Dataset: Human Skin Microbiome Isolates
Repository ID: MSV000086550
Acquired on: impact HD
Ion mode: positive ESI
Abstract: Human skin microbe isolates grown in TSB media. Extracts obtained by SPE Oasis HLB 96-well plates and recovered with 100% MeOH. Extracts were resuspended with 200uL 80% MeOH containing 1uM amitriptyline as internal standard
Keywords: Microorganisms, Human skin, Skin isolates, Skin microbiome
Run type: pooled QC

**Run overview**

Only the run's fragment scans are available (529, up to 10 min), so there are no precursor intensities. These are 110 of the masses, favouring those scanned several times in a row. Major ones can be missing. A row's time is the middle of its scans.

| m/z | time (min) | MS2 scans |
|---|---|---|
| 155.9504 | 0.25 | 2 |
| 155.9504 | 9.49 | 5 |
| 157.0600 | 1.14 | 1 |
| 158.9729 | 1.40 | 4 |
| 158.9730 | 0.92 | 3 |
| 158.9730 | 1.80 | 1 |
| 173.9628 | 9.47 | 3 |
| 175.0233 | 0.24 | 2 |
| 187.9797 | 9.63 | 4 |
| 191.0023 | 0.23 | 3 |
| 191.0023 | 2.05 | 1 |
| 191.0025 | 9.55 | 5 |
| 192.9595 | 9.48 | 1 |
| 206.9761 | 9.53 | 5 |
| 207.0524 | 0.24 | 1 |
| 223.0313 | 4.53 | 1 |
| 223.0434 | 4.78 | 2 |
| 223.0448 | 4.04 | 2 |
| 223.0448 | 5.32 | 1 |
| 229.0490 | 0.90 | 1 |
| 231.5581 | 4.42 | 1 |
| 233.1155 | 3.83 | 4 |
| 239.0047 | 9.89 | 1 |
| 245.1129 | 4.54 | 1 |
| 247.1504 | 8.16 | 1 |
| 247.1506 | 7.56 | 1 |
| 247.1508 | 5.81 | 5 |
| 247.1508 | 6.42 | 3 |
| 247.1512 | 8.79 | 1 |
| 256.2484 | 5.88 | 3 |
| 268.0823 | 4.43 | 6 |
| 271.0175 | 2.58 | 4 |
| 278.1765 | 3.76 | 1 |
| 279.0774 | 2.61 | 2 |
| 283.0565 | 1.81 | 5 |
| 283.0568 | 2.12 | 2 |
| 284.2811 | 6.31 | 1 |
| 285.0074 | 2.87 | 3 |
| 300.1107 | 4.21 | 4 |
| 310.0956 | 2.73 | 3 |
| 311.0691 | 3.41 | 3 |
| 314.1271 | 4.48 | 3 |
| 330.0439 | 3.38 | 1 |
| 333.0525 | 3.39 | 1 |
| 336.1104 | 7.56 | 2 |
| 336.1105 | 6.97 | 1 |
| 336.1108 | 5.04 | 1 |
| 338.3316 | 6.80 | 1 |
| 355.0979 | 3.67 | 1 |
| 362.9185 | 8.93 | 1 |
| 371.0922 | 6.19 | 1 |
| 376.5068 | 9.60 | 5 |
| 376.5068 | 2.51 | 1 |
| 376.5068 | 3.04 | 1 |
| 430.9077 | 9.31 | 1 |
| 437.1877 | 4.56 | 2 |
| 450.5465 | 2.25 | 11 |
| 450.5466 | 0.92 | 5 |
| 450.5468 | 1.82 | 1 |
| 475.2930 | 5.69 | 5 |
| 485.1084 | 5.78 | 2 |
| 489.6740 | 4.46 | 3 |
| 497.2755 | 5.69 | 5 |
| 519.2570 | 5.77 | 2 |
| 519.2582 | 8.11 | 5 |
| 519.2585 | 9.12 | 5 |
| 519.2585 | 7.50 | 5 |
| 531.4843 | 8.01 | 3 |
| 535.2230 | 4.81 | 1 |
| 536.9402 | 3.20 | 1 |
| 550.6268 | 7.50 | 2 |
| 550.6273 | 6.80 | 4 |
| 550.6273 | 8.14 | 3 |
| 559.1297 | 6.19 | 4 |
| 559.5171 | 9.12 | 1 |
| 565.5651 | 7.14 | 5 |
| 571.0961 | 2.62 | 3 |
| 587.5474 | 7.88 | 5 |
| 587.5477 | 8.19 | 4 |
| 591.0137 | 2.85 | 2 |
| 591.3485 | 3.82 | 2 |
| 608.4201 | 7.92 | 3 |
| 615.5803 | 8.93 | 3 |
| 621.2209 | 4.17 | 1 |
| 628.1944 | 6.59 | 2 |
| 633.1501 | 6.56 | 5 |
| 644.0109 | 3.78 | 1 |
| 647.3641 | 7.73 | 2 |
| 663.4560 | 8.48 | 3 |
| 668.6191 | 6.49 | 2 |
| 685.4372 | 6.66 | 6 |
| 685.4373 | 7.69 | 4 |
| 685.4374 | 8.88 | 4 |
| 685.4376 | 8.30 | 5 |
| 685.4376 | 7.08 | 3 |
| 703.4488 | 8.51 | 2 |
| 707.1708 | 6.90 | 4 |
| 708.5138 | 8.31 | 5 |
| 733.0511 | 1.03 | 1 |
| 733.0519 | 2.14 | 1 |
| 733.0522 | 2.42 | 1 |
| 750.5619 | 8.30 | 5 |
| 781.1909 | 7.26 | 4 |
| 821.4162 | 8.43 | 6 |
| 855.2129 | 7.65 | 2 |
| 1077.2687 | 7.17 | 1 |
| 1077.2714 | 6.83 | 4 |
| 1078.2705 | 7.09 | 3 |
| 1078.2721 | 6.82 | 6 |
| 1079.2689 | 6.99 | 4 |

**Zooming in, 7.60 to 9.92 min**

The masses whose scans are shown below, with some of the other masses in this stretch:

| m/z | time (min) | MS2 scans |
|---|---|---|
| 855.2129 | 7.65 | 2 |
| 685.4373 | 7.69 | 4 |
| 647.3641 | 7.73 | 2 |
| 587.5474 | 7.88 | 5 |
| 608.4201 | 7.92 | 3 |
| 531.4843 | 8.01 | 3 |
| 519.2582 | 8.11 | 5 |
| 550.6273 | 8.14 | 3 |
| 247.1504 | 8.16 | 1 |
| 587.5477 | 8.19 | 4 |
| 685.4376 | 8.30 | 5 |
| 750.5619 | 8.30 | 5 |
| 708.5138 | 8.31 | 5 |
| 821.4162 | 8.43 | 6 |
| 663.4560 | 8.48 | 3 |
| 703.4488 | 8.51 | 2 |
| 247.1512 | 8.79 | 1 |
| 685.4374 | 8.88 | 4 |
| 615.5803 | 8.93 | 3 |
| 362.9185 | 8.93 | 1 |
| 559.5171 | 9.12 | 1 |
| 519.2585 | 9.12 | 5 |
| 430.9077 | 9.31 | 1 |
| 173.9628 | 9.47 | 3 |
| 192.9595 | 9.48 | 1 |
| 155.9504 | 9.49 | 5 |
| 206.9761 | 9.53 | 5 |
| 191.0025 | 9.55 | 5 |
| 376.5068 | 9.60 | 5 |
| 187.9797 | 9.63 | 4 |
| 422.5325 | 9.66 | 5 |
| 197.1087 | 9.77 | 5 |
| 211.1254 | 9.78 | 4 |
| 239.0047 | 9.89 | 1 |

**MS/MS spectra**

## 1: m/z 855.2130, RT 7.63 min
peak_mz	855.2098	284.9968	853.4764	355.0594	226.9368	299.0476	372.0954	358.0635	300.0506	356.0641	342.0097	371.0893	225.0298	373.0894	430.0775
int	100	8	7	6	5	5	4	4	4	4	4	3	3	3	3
Ion formula probably C42H40NaO18+. A better scan would help confirm this.

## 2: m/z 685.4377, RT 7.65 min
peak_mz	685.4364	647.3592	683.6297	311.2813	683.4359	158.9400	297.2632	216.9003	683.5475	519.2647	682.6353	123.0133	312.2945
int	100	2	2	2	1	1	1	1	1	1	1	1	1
The ion is C42H63NaO4P+. Another ion of the same compound would help confirm this.

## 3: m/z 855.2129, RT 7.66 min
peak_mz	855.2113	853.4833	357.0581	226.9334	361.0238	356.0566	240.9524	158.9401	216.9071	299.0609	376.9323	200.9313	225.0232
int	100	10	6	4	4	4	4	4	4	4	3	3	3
Ion formula probably C42H40NaO18+. A better scan would help confirm this.

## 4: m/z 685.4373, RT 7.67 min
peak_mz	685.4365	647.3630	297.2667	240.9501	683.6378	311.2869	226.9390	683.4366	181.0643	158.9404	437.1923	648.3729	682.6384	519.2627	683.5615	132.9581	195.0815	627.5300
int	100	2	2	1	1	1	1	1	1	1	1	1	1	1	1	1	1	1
The ion is C42H63NaO4P+. Another ion of the same compound would help confirm this.

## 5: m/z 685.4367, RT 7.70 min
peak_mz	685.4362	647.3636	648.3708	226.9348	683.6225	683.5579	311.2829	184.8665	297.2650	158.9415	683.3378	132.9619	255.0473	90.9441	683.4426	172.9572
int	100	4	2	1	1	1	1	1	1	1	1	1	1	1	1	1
Ion formula probably C42H63NaO4P+. Another ion of the same compound would help confirm this.

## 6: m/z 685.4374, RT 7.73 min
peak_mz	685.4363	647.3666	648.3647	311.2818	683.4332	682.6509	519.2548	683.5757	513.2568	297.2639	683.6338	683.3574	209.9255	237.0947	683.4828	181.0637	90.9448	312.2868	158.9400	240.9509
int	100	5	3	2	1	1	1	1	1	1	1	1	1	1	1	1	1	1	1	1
Ion formula probably C42H63NaO4P+. Another ion of the same compound would help confirm this.

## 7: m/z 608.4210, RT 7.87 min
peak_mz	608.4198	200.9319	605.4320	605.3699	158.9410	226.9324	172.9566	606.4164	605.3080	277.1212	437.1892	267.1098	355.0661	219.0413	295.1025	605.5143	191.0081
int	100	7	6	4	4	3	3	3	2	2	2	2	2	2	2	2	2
Ion formula probably C31H64NO6P2+. A better scan would help confirm this.

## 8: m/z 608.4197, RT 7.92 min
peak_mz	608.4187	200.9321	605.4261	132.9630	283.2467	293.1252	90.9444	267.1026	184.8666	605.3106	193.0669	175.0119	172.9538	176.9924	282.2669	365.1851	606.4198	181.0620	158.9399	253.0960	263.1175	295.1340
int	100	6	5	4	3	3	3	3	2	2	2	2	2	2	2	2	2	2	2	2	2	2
Ion formula probably C31H64NO6P2+. A better scan would help confirm this.

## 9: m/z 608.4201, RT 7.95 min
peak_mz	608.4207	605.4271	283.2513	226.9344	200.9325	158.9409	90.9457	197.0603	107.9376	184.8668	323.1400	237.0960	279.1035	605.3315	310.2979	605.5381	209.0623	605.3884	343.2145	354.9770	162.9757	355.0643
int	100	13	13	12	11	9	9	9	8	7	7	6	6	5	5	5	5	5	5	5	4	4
Ion formula probably C31H64NO6P2+. A better scan would help confirm this.

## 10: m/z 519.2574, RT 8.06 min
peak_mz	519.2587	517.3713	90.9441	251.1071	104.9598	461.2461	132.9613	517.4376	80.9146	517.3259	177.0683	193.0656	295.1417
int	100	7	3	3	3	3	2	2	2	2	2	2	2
Ion formula probably C27H34F3N4O3+. A better scan would help confirm this.

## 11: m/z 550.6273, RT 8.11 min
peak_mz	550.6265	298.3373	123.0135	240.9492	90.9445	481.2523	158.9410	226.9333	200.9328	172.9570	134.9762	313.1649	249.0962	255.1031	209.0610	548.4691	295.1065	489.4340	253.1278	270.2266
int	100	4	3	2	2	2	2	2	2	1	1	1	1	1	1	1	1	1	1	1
Likely inorganic or metal-containing ion. A better scan would help confirm this.

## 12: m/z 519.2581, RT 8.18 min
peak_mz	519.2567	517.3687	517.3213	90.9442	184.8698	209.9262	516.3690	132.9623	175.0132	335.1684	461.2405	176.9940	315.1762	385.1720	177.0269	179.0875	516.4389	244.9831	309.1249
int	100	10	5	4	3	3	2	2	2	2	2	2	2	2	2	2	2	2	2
Ion formula probably C27H34F3N4O3+. A better scan would help confirm this.

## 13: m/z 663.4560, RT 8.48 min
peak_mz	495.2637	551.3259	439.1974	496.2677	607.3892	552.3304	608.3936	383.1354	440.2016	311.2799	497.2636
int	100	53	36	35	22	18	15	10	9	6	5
The ion is C42H64O4P+. A better scan would help confirm this.

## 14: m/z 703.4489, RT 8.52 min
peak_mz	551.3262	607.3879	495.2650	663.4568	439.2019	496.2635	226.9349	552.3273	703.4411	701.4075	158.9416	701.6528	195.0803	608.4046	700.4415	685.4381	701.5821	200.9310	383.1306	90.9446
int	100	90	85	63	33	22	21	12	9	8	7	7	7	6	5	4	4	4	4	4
Ion formula probably C42H65NaO5P+.
Annotated peaks:
  195.0803 C14H11O+
  551.3262 C32H49NaO4P+
  607.3879 C36H57NaO4P+
  703.4411 C42H65NaO5P+ precursor

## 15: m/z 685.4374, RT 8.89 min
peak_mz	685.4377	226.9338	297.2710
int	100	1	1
The ion is C42H63NaO4P+. Another ion of the same compound would help confirm this.

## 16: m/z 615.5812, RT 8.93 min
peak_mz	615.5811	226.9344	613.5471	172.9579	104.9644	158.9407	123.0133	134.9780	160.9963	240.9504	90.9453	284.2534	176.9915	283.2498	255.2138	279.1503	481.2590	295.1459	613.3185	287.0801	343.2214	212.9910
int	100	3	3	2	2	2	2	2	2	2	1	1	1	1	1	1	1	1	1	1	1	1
Ion formula probably C38H76N2NaO2+. A better scan would help confirm this.

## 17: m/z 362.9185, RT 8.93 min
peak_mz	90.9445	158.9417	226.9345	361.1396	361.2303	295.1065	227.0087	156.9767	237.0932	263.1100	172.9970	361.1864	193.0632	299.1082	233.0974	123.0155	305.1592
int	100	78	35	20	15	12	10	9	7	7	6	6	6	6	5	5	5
Likely inorganic or metal-containing ion.

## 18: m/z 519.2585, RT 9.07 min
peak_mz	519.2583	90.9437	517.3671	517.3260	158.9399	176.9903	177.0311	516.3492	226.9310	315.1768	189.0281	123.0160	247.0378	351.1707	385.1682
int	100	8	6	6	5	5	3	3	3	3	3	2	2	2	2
Ion formula probably C26H40NaO9+. A better scan would help confirm this.

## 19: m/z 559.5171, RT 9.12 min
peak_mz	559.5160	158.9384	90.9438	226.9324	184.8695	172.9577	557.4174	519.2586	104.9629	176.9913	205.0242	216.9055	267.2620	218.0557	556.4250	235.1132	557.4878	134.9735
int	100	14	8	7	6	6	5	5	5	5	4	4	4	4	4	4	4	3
Likely inorganic or metal-containing ion. A better scan would help confirm this.

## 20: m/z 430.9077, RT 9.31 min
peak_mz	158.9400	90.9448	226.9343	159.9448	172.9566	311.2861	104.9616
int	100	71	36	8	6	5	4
Likely inorganic or metal-containing ion.

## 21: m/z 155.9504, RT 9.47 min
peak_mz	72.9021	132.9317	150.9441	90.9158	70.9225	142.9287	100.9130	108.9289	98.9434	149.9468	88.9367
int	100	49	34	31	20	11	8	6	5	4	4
Likely inorganic or metal-containing ion.

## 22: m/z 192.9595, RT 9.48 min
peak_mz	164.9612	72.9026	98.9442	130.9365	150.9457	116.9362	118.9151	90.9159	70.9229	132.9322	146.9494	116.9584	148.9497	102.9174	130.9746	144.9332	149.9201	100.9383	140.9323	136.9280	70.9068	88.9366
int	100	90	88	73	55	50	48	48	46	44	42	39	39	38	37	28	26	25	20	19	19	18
Likely inorganic or metal-containing ion.

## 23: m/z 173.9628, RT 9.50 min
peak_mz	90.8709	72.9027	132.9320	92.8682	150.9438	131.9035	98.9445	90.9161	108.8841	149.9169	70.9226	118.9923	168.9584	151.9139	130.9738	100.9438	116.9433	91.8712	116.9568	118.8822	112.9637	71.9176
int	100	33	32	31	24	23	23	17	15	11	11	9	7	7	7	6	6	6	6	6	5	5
Likely inorganic or metal-containing ion.

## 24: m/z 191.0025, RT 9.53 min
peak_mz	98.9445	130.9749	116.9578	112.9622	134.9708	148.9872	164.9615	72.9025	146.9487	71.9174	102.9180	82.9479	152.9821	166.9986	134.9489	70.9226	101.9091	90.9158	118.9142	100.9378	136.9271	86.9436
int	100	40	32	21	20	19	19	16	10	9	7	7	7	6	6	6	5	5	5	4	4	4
Likely inorganic or metal-containing ion.

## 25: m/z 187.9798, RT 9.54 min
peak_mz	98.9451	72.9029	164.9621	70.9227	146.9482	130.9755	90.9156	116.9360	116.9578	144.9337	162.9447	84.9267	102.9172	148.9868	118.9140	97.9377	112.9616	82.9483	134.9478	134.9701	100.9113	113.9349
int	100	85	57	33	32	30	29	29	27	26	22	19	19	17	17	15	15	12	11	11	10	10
Likely inorganic or metal-containing ion.

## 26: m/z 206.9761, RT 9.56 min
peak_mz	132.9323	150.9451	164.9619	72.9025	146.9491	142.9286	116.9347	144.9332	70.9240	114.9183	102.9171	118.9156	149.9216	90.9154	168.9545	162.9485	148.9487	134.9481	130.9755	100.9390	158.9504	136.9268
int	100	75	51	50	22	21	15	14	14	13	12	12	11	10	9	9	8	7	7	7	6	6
Likely inorganic or metal-containing ion.

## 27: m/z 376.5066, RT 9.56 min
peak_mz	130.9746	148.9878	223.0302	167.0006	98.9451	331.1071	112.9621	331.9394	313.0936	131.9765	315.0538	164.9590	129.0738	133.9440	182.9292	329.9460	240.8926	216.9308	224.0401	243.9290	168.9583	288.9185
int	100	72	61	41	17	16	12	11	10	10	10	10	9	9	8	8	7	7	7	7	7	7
Likely inorganic or metal-containing ion. A better scan would help confirm this.

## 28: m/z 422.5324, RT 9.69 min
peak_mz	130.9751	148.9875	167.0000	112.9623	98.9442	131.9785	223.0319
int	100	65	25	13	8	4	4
Likely inorganic or metal-containing ion.

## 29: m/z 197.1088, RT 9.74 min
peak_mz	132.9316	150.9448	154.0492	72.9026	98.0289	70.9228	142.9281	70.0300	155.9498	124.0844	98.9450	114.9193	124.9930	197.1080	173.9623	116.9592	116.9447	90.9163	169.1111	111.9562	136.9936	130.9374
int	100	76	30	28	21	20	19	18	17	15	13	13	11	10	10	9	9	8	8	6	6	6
Likely inorganic or metal-containing ion. A better scan would help confirm this.

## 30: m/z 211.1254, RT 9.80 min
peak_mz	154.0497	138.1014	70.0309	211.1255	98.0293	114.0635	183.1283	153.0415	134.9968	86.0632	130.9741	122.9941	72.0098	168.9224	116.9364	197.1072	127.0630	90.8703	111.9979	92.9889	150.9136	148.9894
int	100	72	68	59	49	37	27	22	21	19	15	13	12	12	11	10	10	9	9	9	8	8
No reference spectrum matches. No formula scored well.

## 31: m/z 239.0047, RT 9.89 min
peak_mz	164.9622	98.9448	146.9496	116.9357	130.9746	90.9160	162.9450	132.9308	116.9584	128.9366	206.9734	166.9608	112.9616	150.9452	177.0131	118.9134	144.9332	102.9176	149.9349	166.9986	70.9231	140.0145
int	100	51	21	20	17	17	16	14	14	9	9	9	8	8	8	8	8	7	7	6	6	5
Likely inorganic or metal-containing ion.

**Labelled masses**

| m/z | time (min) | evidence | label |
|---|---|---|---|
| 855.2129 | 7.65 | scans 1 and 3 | tentatively C42H40NaO18+ |
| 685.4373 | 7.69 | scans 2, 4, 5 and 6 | probably C42H63NaO4P+ |
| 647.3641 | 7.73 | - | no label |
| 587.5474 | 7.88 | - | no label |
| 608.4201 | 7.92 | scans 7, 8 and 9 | tentatively C31H64NO6P2+ |
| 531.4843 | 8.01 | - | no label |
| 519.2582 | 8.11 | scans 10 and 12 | tentatively C27H34F3N4O3+ |
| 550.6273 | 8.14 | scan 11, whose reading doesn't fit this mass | no label |
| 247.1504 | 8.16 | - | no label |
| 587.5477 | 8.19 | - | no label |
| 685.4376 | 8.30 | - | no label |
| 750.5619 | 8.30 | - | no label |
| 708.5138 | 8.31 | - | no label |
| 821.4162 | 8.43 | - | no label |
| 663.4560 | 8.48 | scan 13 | probably C42H64O4P+ |
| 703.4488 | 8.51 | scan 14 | tentatively C42H65NaO5P+ |
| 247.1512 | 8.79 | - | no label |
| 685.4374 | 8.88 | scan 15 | probably C42H63NaO4P+ |
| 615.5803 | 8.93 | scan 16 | tentatively C38H76N2NaO2+ |
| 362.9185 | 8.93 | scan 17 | probably an inorganic or metal-containing ion |
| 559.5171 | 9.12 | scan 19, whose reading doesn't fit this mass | no label |
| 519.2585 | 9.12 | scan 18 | tentatively C26H40NaO9+ |
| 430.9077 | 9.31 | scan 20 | probably an inorganic or metal-containing ion |
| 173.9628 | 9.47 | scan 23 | probably an inorganic or metal-containing ion |
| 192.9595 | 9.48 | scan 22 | probably an inorganic or metal-containing ion |
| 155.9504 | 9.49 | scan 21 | probably an inorganic or metal-containing ion |
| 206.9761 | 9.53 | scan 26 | probably an inorganic or metal-containing ion |
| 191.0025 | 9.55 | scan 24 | probably an inorganic or metal-containing ion |
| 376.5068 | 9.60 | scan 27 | probably an inorganic or metal-containing ion |
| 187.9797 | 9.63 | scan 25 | probably an inorganic or metal-containing ion |
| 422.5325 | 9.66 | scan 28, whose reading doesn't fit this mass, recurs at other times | no label (perhaps background, or a peak's tail) |
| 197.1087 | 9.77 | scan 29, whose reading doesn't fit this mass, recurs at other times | no label (perhaps background, or a peak's tail) |
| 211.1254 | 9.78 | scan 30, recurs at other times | no label (perhaps background, or a peak's tail) |
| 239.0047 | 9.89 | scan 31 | probably an inorganic or metal-containing ion |